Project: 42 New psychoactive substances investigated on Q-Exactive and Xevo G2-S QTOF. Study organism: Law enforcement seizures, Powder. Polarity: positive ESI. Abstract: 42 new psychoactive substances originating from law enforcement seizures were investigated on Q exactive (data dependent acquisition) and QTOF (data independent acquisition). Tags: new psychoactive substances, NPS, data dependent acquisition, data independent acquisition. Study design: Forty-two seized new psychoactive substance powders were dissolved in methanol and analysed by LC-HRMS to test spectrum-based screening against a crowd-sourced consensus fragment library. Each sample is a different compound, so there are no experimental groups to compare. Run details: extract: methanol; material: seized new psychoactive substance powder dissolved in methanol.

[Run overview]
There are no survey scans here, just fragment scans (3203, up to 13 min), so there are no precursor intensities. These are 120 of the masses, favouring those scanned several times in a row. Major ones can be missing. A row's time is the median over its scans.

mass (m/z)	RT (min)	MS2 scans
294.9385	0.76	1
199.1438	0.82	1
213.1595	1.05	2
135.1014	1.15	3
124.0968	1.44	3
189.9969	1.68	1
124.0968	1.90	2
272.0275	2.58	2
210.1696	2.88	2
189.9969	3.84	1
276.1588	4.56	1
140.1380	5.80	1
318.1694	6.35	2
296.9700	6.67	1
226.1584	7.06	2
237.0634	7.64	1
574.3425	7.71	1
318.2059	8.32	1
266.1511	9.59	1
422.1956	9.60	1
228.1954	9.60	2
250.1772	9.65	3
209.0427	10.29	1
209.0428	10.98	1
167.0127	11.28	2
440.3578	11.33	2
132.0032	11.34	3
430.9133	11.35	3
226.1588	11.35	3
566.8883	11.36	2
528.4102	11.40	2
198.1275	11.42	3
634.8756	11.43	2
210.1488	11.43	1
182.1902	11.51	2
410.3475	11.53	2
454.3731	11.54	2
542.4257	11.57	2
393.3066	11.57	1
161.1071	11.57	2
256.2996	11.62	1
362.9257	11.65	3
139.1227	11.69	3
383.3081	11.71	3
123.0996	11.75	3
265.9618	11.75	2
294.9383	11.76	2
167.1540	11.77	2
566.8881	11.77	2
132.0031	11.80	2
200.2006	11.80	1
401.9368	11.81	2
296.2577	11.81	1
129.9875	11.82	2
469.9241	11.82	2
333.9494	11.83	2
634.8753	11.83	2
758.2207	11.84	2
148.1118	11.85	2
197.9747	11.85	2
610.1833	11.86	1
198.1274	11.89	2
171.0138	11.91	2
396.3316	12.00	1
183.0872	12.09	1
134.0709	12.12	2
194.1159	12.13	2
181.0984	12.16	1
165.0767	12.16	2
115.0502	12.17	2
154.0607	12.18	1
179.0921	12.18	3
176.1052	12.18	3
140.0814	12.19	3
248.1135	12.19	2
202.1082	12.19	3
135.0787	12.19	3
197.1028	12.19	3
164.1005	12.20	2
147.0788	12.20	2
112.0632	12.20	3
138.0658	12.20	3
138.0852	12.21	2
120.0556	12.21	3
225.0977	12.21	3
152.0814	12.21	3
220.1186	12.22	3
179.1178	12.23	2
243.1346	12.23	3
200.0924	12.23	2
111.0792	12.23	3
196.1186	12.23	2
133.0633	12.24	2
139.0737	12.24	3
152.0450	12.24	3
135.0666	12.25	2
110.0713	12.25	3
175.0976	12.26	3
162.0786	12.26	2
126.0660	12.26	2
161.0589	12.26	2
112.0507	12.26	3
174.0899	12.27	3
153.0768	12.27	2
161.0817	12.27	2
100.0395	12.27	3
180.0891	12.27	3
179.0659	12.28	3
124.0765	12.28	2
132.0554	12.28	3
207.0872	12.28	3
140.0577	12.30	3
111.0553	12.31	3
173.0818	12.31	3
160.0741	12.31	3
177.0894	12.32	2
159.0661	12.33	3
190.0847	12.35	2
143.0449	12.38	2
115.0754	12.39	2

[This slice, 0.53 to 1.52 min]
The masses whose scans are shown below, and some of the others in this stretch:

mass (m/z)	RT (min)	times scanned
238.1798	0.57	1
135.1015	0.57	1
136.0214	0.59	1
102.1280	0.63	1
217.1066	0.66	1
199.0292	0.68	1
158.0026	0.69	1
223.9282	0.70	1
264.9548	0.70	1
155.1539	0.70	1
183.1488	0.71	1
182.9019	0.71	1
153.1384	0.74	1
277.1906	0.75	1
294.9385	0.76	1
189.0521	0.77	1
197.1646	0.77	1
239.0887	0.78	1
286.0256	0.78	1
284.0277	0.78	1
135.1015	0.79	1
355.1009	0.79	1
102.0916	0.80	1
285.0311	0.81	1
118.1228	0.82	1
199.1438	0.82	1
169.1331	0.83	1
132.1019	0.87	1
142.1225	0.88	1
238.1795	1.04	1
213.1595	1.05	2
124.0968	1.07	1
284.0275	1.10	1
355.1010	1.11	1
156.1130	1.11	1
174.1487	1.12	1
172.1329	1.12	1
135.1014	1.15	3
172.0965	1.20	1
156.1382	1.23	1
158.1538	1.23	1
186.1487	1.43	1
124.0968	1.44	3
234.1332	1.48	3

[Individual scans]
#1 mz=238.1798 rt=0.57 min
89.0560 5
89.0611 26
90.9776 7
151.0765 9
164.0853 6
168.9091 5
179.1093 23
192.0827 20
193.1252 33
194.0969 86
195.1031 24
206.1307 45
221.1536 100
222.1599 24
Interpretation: Precursor loses NH3 to 221.1536. Composition C14H24NO2+; not identified further.

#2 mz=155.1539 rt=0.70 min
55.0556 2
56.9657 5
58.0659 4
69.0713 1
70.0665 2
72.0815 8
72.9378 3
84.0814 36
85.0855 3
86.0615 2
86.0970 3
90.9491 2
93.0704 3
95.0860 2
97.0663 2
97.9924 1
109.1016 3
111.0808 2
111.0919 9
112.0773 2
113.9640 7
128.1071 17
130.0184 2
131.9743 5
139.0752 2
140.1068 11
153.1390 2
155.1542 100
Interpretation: Ion C9H19N2+, likely [M+H]+ of C9H18N2; structure open. A better scan would help confirm this.

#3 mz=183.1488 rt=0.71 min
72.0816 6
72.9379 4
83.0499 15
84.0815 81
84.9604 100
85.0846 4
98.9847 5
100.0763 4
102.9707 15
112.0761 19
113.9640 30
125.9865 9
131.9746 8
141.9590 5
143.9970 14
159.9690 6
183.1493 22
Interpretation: Best ion formula, uncertain: C10H19N2O+. Some main peaks are unassigned, so the spectrum may be mixed.

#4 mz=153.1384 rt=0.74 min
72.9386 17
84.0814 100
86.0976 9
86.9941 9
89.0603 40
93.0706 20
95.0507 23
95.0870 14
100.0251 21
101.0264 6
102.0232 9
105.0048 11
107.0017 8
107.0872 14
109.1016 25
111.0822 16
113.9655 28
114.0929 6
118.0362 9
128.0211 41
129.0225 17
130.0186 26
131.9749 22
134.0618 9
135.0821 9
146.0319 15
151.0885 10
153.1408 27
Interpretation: Best ion formula, uncertain: C9H17N2+. Some main peaks are unassigned, so the spectrum may be mixed.

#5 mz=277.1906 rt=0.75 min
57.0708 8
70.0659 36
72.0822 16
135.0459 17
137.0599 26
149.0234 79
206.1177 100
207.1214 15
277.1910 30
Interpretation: Ion C16H25N2O2+, likely [M+H]+ of C16H24N2O2; structure open.

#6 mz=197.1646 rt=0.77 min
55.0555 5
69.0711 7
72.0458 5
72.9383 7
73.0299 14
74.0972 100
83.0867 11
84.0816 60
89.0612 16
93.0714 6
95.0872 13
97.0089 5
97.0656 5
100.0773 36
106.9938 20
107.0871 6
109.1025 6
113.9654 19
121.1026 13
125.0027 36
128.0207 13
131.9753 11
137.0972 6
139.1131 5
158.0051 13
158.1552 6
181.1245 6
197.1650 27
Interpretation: Fragments with one fitting formula: 121.1026 C9H13+, 100.0773 C5H10NO+, 95.0872 C7H11+, 84.0816 C5H10N+, 74.0972 C4H12N+. Ranked ion formulas (unconfirmed): C11H21N2O+, score 0.32.

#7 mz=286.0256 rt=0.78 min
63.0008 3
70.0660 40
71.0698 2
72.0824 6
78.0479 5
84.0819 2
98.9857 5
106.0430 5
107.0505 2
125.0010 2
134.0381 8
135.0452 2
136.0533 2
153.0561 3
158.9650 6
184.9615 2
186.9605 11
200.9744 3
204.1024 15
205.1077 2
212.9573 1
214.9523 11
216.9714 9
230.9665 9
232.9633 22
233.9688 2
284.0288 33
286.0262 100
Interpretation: Fragments with one fitting formula: 107.0505 C7H7O+, 72.0824 C4H10N+, 70.0660 C4H8N+.

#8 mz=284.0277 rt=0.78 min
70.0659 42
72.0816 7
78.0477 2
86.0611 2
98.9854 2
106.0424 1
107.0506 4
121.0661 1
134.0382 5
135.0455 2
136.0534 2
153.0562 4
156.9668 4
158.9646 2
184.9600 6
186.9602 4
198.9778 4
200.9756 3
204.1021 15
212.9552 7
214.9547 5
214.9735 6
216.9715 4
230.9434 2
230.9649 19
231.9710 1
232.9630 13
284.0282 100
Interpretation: Fragments with one fitting formula: 72.0816 C4H10N+, 70.0659 C4H8N+.

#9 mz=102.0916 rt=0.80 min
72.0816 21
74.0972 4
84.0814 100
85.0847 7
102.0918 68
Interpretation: Composition C5H12NO+; not identified further.

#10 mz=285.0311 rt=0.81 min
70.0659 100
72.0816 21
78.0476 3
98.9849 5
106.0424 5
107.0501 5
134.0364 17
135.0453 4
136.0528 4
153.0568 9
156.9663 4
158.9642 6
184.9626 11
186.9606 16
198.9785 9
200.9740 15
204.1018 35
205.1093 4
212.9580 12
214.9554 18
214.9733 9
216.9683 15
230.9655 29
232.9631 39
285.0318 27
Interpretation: Precursor loses C5H8 to 216.9683. Fragments with one fitting formula: 72.0816 C4H10N+, 70.0659 C4H8N+.

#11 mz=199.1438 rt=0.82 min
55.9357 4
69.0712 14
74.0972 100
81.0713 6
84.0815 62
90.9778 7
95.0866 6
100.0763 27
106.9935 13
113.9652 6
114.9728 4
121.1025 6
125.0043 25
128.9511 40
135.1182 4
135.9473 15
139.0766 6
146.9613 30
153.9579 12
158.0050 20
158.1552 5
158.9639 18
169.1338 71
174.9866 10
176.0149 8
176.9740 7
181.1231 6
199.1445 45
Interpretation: Precursor loses CH2O to 169.1338. Best ion formula, uncertain: C10H19N2O2+. Another ion of the same compound would help confirm this.

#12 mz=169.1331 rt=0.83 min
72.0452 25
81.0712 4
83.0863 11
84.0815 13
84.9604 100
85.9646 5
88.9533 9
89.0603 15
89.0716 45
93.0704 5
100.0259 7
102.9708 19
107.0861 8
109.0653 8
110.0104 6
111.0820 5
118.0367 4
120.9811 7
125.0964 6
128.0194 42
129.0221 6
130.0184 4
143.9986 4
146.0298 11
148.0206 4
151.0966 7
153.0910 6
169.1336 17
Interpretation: Best ion formula, uncertain: C9H17N2O+. Another ion of the same compound would help confirm this. Some main peaks are unassigned, so the spectrum may be mixed.

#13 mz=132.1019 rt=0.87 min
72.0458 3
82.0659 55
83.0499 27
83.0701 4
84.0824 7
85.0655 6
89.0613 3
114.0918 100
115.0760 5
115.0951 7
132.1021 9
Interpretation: Ion C6H14NO2+, likely [M+H]+ of C6H13NO2; structure open.

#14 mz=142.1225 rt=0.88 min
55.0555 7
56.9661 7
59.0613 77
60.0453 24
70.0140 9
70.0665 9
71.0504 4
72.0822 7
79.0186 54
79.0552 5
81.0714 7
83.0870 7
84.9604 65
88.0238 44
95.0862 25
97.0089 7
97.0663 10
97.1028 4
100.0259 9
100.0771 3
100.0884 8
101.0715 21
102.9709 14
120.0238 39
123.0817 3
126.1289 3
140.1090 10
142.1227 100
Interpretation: Precursor loses C2H7N to 97.0663. Ion C8H16NO+, likely [M+H]+ of C8H15NO; structure open. Some main peaks are unassigned, so the spectrum may be mixed.

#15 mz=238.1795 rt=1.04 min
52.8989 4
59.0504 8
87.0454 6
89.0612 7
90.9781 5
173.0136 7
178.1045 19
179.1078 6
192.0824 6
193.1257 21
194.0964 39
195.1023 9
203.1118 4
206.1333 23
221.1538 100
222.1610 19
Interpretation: Composition C14H24NO2+; not identified further. Class: Benzene and substituted derivatives.

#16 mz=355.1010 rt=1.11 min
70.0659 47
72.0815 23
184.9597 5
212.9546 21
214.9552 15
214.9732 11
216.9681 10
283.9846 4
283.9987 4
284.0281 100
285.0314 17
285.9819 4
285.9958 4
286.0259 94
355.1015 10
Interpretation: Fragments with one fitting formula: 72.0815 C4H10N+, 70.0659 C4H8N+.

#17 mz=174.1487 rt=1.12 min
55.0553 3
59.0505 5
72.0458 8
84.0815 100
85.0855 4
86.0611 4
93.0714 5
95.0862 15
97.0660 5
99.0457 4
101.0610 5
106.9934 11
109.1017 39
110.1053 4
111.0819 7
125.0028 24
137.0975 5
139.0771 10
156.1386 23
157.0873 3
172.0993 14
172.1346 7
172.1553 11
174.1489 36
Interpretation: Precursor loses H2O to 156.1386. Ion C9H20NO2+, likely [M+H]+ of C9H19NO2; structure open.

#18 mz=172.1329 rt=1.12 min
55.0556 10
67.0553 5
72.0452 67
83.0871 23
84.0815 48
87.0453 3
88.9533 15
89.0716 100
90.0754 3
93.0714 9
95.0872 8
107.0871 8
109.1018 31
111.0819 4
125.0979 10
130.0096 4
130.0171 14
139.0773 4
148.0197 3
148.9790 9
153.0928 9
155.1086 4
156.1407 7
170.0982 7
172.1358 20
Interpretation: Composition C9H18NO2+; not identified further.

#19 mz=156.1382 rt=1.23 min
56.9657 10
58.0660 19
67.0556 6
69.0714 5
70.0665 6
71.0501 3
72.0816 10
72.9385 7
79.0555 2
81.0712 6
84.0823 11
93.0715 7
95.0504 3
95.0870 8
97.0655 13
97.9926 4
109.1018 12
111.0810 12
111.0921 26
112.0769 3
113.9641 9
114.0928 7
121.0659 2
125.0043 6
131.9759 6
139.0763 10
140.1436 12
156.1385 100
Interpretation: Precursor loses C3H6 to 114.0928, C2H7N to 111.0810, C3H9N to 97.0655. Composition C9H18NO+; not identified further.

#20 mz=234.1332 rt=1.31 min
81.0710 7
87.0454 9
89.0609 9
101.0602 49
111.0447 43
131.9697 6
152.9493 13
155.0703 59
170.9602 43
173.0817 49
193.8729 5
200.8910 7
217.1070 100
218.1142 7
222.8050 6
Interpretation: Composition C10H20NO5+; not identified further.

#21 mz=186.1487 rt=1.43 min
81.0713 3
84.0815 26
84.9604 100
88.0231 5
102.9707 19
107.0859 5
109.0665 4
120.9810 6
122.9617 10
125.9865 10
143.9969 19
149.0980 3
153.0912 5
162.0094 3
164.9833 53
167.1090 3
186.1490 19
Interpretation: Composition C10H20NO2+; not identified further. Some main peaks are unassigned, so the spectrum may be mixed.

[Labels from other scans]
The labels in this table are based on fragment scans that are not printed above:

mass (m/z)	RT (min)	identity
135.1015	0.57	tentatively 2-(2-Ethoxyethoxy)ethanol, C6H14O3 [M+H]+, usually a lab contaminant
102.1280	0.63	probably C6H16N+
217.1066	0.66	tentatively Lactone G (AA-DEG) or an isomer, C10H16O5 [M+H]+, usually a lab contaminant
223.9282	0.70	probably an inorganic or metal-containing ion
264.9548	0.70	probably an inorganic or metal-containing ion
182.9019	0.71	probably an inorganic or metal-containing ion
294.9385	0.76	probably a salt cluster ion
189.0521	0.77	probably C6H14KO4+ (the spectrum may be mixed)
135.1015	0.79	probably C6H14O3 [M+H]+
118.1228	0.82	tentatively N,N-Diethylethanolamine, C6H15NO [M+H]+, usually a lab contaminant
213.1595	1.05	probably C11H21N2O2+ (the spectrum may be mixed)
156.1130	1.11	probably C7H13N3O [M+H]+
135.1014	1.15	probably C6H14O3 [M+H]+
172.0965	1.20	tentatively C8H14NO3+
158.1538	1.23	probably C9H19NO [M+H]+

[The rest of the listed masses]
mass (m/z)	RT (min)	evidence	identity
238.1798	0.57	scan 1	probably C14H24NO2+
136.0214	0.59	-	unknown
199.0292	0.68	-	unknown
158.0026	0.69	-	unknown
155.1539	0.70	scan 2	probably C9H18N2 [M+H]+
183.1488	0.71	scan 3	tentatively C10H19N2O+ (the spectrum may be mixed)
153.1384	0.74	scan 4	tentatively C9H17N2+ (the spectrum may be mixed)
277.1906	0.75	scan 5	probably C16H24N2O2 [M+H]+
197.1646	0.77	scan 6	unknown
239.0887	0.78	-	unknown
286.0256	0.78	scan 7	unknown
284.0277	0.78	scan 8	unknown
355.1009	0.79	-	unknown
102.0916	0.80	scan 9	C5H12NO+
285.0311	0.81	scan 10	unknown
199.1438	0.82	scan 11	tentatively C10H19N2O2+
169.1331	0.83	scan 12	tentatively C9H17N2O+ (the spectrum may be mixed)
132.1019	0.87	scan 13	probably C6H13NO2 [M+H]+
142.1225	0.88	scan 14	probably C8H15NO [M+H]+ (the spectrum may be mixed)
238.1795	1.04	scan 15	C14H24NO2+
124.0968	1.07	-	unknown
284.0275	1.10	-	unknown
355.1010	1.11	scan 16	unknown
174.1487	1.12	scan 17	probably C9H19NO2 [M+H]+
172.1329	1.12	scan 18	C9H18NO2+
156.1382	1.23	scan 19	C9H18NO+
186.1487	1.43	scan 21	probably C10H20NO2+ (the spectrum may be mixed)
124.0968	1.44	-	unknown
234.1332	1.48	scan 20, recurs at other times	C10H20NO5+ (perhaps background, or a peak's tail)